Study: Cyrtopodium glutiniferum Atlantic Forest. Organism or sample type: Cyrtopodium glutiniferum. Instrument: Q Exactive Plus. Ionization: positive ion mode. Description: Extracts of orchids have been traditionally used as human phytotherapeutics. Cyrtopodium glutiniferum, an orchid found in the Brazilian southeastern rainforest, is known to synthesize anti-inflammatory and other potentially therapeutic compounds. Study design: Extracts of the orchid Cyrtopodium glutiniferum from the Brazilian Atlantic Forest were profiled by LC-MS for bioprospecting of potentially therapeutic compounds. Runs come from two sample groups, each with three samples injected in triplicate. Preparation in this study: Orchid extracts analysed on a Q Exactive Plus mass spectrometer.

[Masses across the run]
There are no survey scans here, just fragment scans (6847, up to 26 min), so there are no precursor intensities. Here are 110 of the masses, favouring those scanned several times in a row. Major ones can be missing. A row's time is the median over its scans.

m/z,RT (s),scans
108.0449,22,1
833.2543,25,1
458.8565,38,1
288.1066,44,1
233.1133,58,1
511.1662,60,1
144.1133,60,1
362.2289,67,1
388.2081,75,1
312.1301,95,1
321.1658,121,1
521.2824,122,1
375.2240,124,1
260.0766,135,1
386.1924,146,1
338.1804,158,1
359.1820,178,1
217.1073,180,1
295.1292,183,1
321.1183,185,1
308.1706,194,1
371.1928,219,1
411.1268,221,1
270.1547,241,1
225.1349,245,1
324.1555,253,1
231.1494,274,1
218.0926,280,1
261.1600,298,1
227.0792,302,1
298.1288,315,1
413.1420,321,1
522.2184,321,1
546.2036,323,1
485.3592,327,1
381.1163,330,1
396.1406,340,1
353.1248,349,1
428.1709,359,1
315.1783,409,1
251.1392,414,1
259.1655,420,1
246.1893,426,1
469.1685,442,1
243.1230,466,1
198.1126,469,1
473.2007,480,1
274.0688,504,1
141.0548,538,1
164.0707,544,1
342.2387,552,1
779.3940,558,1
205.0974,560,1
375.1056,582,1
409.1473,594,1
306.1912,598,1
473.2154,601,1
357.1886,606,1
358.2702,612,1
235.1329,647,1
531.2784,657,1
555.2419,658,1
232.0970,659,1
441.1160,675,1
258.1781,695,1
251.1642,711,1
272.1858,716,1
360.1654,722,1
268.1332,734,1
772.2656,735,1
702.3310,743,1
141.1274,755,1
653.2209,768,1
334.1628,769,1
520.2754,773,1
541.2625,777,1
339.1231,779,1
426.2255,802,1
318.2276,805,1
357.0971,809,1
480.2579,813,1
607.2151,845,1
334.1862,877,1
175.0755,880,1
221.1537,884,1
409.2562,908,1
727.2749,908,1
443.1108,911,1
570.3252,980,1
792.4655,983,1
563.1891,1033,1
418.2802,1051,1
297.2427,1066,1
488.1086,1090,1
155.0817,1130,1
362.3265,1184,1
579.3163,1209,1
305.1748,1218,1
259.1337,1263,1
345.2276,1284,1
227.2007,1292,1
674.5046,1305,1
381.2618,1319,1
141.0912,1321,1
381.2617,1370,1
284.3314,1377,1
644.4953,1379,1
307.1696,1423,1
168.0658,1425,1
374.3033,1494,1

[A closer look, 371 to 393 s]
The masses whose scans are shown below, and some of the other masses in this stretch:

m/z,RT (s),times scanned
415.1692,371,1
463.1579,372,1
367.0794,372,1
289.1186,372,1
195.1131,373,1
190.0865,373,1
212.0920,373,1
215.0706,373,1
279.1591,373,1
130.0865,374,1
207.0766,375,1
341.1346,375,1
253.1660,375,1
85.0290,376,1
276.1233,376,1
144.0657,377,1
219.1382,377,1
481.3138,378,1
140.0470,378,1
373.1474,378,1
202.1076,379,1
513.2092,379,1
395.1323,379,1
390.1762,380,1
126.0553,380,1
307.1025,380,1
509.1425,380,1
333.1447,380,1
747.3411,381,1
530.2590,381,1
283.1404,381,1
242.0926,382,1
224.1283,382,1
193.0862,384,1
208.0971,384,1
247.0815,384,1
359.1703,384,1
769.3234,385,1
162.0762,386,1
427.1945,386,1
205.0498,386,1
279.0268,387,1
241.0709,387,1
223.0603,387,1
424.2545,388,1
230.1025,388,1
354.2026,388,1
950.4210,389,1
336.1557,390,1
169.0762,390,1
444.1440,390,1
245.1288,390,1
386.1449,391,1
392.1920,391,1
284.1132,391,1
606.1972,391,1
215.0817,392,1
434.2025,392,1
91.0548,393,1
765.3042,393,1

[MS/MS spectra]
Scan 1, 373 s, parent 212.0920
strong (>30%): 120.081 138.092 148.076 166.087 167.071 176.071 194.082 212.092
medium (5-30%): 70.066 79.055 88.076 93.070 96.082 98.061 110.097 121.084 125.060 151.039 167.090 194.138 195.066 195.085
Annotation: Ion C10H14NO4+, likely [M+H]+ of C10H13NO4; structure open. Confidence 0.84.
Assigned peaks: 70.066: C4H8N+ loss of C6H6O4 | 79.055: C6H7+ loss of C4H7NO4 | 88.076: C4H10NO+ loss of C6H4O3 | 93.070: C7H9+ loss of C3H5NO4 | 96.082: C6H10N+ loss of C4H4O4 | 98.061: C5H8NO+ loss of C5H6O3 | 110.097: C7H12N+ loss of C3H2O4 | 120.081: C8H10N+ loss of C2H4O4 | 125.060: C7H9O2+ loss of C3H5NO2 | 138.092: C8H12NO+ loss of C2H2O3 | 148.076: C9H10NO+ loss of CH2O2 + H2O | 151.039: C8H7O3+ loss of C2H7NO | 166.087: C9H12NO2+ loss of CH2O2 | 167.071: C9H11O3+ loss of CH3NO | 176.071: C10H10NO2+ loss of 2 H2O | 194.082: C10H12NO3+ loss of H2O | 195.066: C10H11O4+ loss of NH3 | 212.092: C10H14NO4+ precursor

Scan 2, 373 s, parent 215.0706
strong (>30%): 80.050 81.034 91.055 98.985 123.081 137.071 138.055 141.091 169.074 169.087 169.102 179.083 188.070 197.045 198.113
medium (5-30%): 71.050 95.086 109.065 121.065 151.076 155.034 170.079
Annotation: Low-mass fragments fit 141.091 C8H13O2+, 138.055 C7H8NO2+, 137.071 C7H9N2O+, 121.065 C8H9O+, 109.065 C7H9O+, 91.055 C7H7+, 81.034 C5H5O+, 80.050 C5H6N+. Possible markers: 91.055 (benzyl or tropylium).

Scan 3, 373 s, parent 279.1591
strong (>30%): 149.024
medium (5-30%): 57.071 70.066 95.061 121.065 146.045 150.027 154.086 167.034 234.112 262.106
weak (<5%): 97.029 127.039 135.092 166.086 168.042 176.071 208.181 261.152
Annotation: Ion C16H23O4+, likely [M+H]+ of C16H22O4; structure open. Confidence 0.91.
Assigned peaks: 57.071: C4H9+ | 97.029: C5H5O2+ loss of C11H18O2 | 121.065: C8H9O+ loss of C8H14O3 | 149.024: C8H5O3+ loss of C8H18O | 167.034: C8H7O4+ loss of C8H16
Chance of each structure for C16H22O4 [M+H]+: 0.20 Octyl hydrogen phthalate, CCCCCCCCOC(=O)c1ccccc1C(=O)O | 0.07 Dibutyl phthalate, CCCCOC(=O)c1ccccc1C(=O)OCCCC | 0.06 Diisobutyl phthalate, CC(C)COC(=O)c1ccccc1C(=O)OCC(C)C | 0.67 not listed

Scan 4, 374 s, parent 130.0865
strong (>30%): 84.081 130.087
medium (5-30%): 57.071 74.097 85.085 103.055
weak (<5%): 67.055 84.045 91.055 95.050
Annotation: Ion C6H12NO2+, likely [M+H]+ of C6H11NO2; structure open. Confidence 0.91.
Assigned peaks: 57.071: C4H9+ loss of C2H3NO2 | 74.097: C4H12N+ loss of C2O2 | 84.081: C5H10N+ loss of CH2O2 | 95.050: C6H7O+ loss of H2O + NH3 | 130.087: C6H12NO2+ precursor

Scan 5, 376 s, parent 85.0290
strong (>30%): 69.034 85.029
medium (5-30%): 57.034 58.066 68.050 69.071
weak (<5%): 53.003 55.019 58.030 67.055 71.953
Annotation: Best ion formula, uncertain: C4H5O2+.

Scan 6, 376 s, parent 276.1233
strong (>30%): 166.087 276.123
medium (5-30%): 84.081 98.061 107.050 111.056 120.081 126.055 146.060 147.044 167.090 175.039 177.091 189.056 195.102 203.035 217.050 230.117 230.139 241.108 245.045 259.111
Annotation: The ion is C15H18NO4+. Confidence 0.96.
Assigned peaks: 84.081: C5H10N+ loss of C10H8O4 | 98.061: C5H8NO+ loss of C10H10O3 | 107.050: C7H7O+ loss of C8H11NO3 | 120.081: C8H10N+ loss of C7H8O4 | 126.055: C6H8NO2+ loss of C9H10O2 | 146.060: C9H8NO+ loss of C6H10O3 | 147.044: C9H7O2+ loss of C6H11NO2 | 166.087: C9H12NO2+ loss of C6H6O2 | 175.039: C10H7O3+ loss of C5H11NO | 177.091: C11H13O2+ loss of C4H5NO2 | 189.056: C11H9O3+ loss of C4H9NO | 195.102: C11H15O3+ loss of C4H3NO | 203.035: C11H7O4+ loss of C4H11N | 217.050: C12H9O4+ loss of C3H9N | 276.123: C15H18NO4+ precursor

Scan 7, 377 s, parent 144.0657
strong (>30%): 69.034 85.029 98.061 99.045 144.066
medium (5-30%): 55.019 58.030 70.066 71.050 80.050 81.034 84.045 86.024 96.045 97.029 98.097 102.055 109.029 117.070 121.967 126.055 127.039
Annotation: The ion is C6H10NO3+. Confidence 0.99.
Assigned peaks: 55.019: C3H3O+ loss of C3H7NO2 | 58.030: C2H4NO+ loss of C4H6O2 | 69.034: C4H5O+ loss of C2H5NO2 | 70.066: C4H8N+ loss of C2H2O3 | 71.050: C4H7O+ loss of C2H3NO2 | 80.050: C5H6N+ loss of CH2O2 + H2O | 81.034: C5H5O+ loss of CH5NO2 | 84.045: C4H6NO+ loss of C2H4O2 | 85.029: C4H5O2+ loss of C2H5NO | 86.024: C3H4NO2+ loss of C3H6O | 96.045: C5H6NO+ loss of CH4O2 | 97.029: C5H5O2+ loss of CH5NO | 98.061: C5H8NO+ loss of CH2O2 | 99.045: C5H7O2+ loss of CH3NO | 102.055: C4H8NO2+ loss of C2H2O | 109.029: C6H5O2+ loss of H2O + NH3 | 126.055: C6H8NO2+ loss of H2O | 127.039: C6H7O3+ loss of NH3 | 144.066: C6H10NO3+ precursor

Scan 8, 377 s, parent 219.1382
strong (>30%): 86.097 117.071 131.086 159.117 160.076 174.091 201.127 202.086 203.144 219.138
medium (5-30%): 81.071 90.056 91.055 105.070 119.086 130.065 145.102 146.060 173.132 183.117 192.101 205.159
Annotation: Losses from the precursor: H2O to 201.127, 2 H2O to 183.117, CH2O2 to 173.132, C2H4O2 to 159.117. Low-mass fragments fit 159.117 C12H15+, 145.102 C11H13+, 131.086 C10H11+, 119.086 C9H11+, 117.071 C9H9+, 105.070 C8H9+, 91.055 C7H7+, 86.097 C5H12N+, 81.071 C6H9+. Possible markers: 91.055 (benzyl or tropylium).

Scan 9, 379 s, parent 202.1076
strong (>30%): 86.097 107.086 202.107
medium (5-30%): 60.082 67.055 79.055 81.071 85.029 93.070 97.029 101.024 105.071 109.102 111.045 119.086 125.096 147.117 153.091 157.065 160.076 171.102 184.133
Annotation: The ion is C9H16NO4+. Confidence 0.93.
Assigned peaks: 60.082: C3H10N+ loss of C6H6O4 | 67.055: C5H7+ loss of C4H9NO4 | 79.055: C6H7+ loss of C3H9NO4 | 81.071: C6H9+ loss of C3H7NO4 | 85.029: C4H5O2+ loss of C5H11NO2 | 86.097: C5H12N+ loss of C4H4O4 | 93.070: C7H9+ loss of C2H7NO4 | 97.029: C5H5O2+ loss of C4H11NO2 | 101.024: C4H5O3+ loss of C5H11NO | 105.071: C8H9+ | 107.086: C8H11+ loss of CH5NO4 | 109.102: C8H13+ loss of CH3NO4 | 111.045: C6H7O2+ loss of C3H9NO2 | 125.096: C8H13O+ loss of CH3NO3 | 202.107: C9H16NO4+ precursor

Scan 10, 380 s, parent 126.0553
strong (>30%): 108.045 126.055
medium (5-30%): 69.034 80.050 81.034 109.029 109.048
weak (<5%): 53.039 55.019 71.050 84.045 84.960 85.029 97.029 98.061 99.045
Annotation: The ion is C6H8NO2+. Confidence 1.00.
Assigned peaks: 69.034: C4H5O+ loss of C2H3NO | 71.050: C4H7O+ loss of C2HNO | 80.050: C5H6N+ loss of CH2O2 | 81.034: C5H5O+ loss of CH3NO | 85.029: C4H5O2+ loss of C2H3N | 97.029: C5H5O2+ loss of CH3N | 99.045: C5H7O2+ loss of HCN | 108.045: C6H6NO+ loss of H2O | 109.029: C6H5O2+ loss of NH3 | 126.055: C6H8NO2+ precursor

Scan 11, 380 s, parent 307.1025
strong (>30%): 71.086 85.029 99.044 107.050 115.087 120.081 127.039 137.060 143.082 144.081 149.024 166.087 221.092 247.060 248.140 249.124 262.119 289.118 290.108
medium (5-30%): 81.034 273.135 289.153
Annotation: Losses from the precursor: C6H12O6 to 127.039. Low-mass fragments fit 143.082 C6H11N2O2+, 127.039 C6H7O3+, 120.081 C8H10N+, 115.087 C5H11N2O+, 107.050 C7H7O+, 99.044 C5H7O2+, 85.029 C4H5O2+, 81.034 C5H5O+. Possible markers: 120.081 (phenylalanine immonium).

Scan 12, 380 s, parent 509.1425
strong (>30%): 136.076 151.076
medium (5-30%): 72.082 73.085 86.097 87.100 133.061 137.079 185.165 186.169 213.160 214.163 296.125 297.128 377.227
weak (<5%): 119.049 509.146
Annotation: Low-mass fragments fit 136.076 C8H10NO+, 86.097 C5H12N+, 72.082 C4H10N+. Possible markers: 136.076 (tyrosine immonium), 86.097 (leucine or isoleucine immonium).

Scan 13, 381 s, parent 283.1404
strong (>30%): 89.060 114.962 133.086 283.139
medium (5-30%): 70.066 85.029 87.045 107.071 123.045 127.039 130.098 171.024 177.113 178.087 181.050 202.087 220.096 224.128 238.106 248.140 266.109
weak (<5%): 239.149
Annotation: Low-mass fragments fit 133.086 C6H13O3+, 130.098 C5H12N3O+, 107.071 C4H11O3+, 89.060 C4H9O2+, 87.045 C4H7O2+. Possible markers: 133.086 (polyethylene glycol unit), 89.060 (polyethylene glycol unit).

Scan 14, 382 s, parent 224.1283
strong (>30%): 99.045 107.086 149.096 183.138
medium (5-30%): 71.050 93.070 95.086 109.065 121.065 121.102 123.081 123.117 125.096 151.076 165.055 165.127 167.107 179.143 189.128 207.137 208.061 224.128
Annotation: The ion is C12H18NO3+. Confidence 0.98.
Assigned peaks: 71.050: C4H7O+ loss of C8H11NO2 | 93.070: C7H9+ loss of C5H9NO3 | 95.086: C7H11+ loss of C5H7NO3 | 99.045: C5H7O2+ loss of C7H11NO | 107.086: C8H11+ loss of C4H7NO3 | 109.065: C7H9O+ loss of C5H9NO2 | 121.065: C8H9O+ loss of C4H9NO2 | 121.102: C9H13+ loss of C3H5NO3 | 123.081: C8H11O+ loss of C4H7NO2 | 123.117: C9H15+ loss of C3H3NO3 | 125.096: C8H13O+ loss of C4H5NO2 | 149.096: C10H13O+ loss of C2H5NO2 | 151.076: C9H11O2+ loss of C3H7NO | 165.055: C9H9O3+ loss of C3H9N | 165.127: C11H17O+ loss of CHNO2 | 167.107: C10H15O2+ loss of C2H3NO | 224.128: C12H18NO3+ precursor

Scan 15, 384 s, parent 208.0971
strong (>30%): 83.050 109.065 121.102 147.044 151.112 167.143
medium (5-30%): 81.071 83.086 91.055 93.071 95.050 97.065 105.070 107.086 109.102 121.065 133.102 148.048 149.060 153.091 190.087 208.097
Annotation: Ion C11H14NO3+, likely [M+H]+ of C11H13NO3; structure open. Confidence 0.71.
Assigned peaks: 81.071: C6H9+ loss of C5H5NO3 | 83.050: C5H7O+ loss of C6H7NO2 | 83.086: C6H11+ loss of C5H3NO3 | 91.055: C7H7+ loss of C4H7NO3 | 93.071: C7H9+ loss of C4H5NO3 | 95.050: C6H7O+ loss of C5H7NO2 | 97.065: C6H9O+ loss of C5H5NO2 | 105.070: C8H9+ loss of C3H5NO3 | 107.086: C8H11+ loss of C3H3NO3 | 109.065: C7H9O+ loss of C4H5NO2 | 109.102: C8H13+ loss of C3HNO3 | 121.065: C8H9O+ loss of C3H5NO2 | 121.102: C9H13+ loss of C2HNO3 | 133.102: C10H13+ loss of CHNO3 | 147.044: C9H7O2+ loss of C2H7NO | 149.060: C9H9O2+ loss of C2H5NO | 153.091: C9H13O2+ loss of C2HNO | 190.087: C11H12NO2+ loss of H2O | 208.097: C11H14NO3+ precursor
Chance of each structure for C11H13NO3 [M+H]+: 0.26 NCCOC(=O)C=Cc1ccc(O)cc1 | 0.74 not listed

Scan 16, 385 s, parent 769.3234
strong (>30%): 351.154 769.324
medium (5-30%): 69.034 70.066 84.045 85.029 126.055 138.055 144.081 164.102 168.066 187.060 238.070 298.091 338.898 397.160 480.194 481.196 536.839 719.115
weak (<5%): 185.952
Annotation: Best ion formula, uncertain: C31H50N6NaO15+. This ion alone may not settle the call. Confidence 0.73.
Assigned peaks: 69.034: C4H5O+ | 70.066: C4H8N+ | 84.045: C4H6NO+ | 85.029: C4H5O2+ | 126.055: C6H8NO2+ | 138.055: C7H8NO2+ | 144.081: C10H10N+ | 168.066: C8H10NO3+ | 298.091: C11H17NNaO7+ | 769.324: C31H50N6NaO15+ precursor

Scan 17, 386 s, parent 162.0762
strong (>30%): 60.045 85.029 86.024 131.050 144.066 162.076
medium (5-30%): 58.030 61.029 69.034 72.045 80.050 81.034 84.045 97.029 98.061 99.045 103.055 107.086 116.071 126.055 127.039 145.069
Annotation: The ion is C6H12NO4+. Confidence 1.00.
Assigned peaks: 58.030: C2H4NO+ loss of C4H8O3 | 60.045: C2H6NO+ loss of C4H6O3 | 61.029: C2H5O2+ loss of C4H7NO2 | 69.034: C4H5O+ loss of C2H7NO3 | 72.045: C3H6NO+ loss of C3H6O3 | 80.050: C5H6N+ | 81.034: C5H5O+ | 84.045: C4H6NO+ loss of C2H6O3 | 85.029: C4H5O2+ loss of C2H7NO2 | 86.024: C3H4NO2+ loss of C3H8O2 | 97.029: C5H5O2+ | 98.061: C5H8NO+ loss of CH2O2 + H2O | 99.045: C5H7O2+ loss of CH5NO2 | 116.071: C5H10NO2+ loss of CH2O2 | 126.055: C6H8NO2+ loss of 2 H2O | 127.039: C6H7O3+ loss of H2O + NH3 | 144.066: C6H10NO3+ loss of H2O | 162.076: C6H12NO4+ precursor
Chance of each structure: 0.11 2-amino-3,4,5,6-tetrahydroxyhexanal, NC(C=O)C(O)C(O)C(O)CO as [M+H-H2O]+ | 0.05 Glucosamine, NC1C(O)OC(CO)C(O)C1O as [M+H-H2O]+ | 0.03 3-amino-2,3-dideoxy-scyllo-inosose, NC1CC(=O)C(O)C(O)C1O as [M+H]+ | 0.81 not listed

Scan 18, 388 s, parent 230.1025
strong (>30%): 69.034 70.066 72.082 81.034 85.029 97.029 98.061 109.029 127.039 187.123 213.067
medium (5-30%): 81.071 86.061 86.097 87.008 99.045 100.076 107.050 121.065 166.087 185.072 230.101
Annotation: The ion is C10H16NO5+. Confidence 0.99.
Assigned peaks: 69.034: C4H5O+ loss of C6H11NO4 | 70.066: C4H8N+ loss of C6H8O5 | 72.082: C4H10N+ loss of C6H6O5 | 81.034: C5H5O+ loss of C5H11NO4 | 81.071: C6H9+ loss of C4H7NO5 | 85.029: C4H5O2+ loss of C6H11NO3 | 86.061: C4H8NO+ loss of C6H8O4 | 86.097: C5H12N+ loss of C5H4O5 | 87.008: C3H3O3+ loss of C7H13NO2 | 97.029: C5H5O2+ loss of C5H11NO3 | 98.061: C5H8NO+ loss of C5H8O4 | 99.045: C5H7O2+ loss of C5H9NO3 | 100.076: C5H10NO+ loss of C5H6O4 | 107.050: C7H7O+ loss of C3H9NO4 | 109.029: C6H5O2+ loss of C4H11NO3 | 121.065: C8H9O+ loss of C2H7NO4 | 127.039: C6H7O3+ loss of C4H9NO2 | 166.087: C9H12NO2+ loss of CH2O2 + H2O | 230.101: C10H16NO5+ precursor

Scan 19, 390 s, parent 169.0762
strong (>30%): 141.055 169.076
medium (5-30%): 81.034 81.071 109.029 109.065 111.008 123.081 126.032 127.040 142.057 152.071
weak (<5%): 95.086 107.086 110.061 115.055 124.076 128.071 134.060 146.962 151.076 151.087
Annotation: The ion is C11H9N2+. May be an in-source fragment.

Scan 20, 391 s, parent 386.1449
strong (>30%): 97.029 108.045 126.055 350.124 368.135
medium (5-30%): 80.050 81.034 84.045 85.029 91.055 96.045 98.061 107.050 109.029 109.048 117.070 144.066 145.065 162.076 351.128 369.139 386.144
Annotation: Ion C17H24NO9+, likely [M+H]+ of C17H23NO9; structure open. Confidence 0.96.
Assigned peaks: 80.050: C5H6N+ | 81.034: C5H5O+ | 84.045: C4H6NO+ | 85.029: C4H5O2+ | 91.055: C7H7+ | 96.045: C5H6NO+ | 97.029: C5H5O2+ | 98.061: C5H8NO+ | 107.050: C7H7O+ | 108.045: C6H6NO+ | 109.029: C6H5O2+ | 117.070: C9H9+ | 126.055: C6H8NO2+ | 144.066: C6H10NO3+ | 145.065: C10H9O+ | 162.076: C6H12NO4+ | 350.124: C17H20NO7+ loss of 2 H2O | 368.135: C17H22NO8+ loss of H2O | 386.144: C17H24NO9+ precursor

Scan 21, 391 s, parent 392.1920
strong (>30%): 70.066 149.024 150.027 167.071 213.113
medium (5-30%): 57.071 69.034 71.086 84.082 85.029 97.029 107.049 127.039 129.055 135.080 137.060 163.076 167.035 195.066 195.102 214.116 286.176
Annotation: The ion is C17H30NO9+. Confidence 0.95.
Assigned peaks: 57.071: C4H9+ | 69.034: C4H5O+ | 71.086: C5H11+ | 85.029: C4H5O2+ | 97.029: C5H5O2+ | 107.049: C7H7O+ | 127.039: C6H7O3+ | 129.055: C6H9O3+ | 135.080: C9H11O+ | 137.060: C8H9O2+ | 149.024: C8H5O3+ | 163.076: C10H11O2+ | 167.035: C8H7O4+ | 167.071: C9H11O3+ | 195.066: C10H11O4+ | 195.102: C11H15O3+ loss of C6H15NO6 | 213.113: C11H17O4+ loss of C6H13NO5

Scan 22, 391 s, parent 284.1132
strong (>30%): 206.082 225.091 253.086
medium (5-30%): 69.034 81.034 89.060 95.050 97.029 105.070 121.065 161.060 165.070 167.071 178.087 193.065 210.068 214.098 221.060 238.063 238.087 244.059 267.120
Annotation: Best ion formula, uncertain: C13H18NO6+. This ion alone may not settle the call. Some main peaks are unassigned, so the spectrum may be mixed.

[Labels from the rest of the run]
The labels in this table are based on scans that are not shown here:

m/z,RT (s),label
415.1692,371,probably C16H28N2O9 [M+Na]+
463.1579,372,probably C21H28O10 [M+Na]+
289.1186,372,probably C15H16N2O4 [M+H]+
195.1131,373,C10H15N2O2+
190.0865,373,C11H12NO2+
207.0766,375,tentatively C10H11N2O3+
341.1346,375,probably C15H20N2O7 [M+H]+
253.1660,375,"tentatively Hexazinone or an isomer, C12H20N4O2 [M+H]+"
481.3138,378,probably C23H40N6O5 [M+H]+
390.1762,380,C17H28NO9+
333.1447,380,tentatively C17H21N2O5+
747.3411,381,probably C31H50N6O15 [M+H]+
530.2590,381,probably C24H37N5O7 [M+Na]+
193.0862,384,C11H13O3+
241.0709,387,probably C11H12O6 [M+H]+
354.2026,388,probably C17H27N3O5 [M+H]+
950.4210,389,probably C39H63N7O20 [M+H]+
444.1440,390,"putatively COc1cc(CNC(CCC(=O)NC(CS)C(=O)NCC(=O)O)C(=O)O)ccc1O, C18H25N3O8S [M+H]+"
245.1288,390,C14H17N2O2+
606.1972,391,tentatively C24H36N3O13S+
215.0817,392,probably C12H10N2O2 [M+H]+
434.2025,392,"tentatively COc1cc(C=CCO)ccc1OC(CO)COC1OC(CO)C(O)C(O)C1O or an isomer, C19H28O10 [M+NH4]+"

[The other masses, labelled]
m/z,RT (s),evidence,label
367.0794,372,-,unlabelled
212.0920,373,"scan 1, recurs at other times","probably C10H13NO4 [M+H]+ (perhaps background, or a peak's tail)"
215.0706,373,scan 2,unlabelled
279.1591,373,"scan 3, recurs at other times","probably C16H22O4 [M+H]+ (perhaps background, or a peak's tail)"
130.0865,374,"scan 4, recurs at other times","probably C6H11NO2 [M+H]+ (perhaps background, or a peak's tail)"
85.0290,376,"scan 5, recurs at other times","tentatively C4H5O2+ (perhaps background, or a peak's tail)"
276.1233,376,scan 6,C15H18NO4+
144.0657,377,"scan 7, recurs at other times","C6H10NO3+ (perhaps background, or a peak's tail)"
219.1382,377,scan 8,unlabelled
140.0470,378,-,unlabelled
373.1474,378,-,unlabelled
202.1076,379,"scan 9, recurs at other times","C9H16NO4+ (perhaps background, or a peak's tail)"
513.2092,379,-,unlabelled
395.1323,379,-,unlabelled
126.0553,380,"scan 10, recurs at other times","C6H8NO2+ (perhaps background, or a peak's tail)"
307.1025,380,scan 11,unlabelled
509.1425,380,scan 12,unlabelled
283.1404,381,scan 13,unlabelled
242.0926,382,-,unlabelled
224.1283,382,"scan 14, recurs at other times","C12H18NO3+ (perhaps background, or a peak's tail)"
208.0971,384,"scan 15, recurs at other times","probably C11H13NO3 [M+H]+ (perhaps background, or a peak's tail)"
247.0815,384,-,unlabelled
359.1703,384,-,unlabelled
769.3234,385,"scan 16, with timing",probably [M+Na]+ of the molecule that gives 747.3411 (C31H50N6O15)
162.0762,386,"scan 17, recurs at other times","C6H12NO4+ (perhaps background, or a peak's tail)"
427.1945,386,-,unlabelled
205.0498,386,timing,probably [M+H-2H2O]+ of the molecule that gives 241.0709 (C11H12O6)
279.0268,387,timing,probably [M+K]+ of the molecule that gives 241.0709 (C11H12O6)
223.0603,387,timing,probably [M+H-H2O]+ of the molecule that gives 241.0709 (C11H12O6)
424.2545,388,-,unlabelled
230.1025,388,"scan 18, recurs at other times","C10H16NO5+ (perhaps background, or a peak's tail)"
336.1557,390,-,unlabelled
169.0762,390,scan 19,probably C11H9N2+
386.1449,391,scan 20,probably C17H23NO9 [M+H]+
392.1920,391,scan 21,C17H30NO9+
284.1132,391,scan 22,tentatively C13H18NO6+ (the spectrum may be mixed)
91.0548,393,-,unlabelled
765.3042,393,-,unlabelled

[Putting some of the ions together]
- At 381 s, 2 masses probably come from one molecule, C31H50N6O15: 747.3411 [M+H]+ and 769.3234 [M+Na]+.
- At 387 s, 4 masses probably come from one molecule, C11H12O6: 241.0709 [M+H]+, 279.0268 [M+K]+, 223.0603 [M+H-H2O]+ and 205.0498 [M+H-2H2O]+.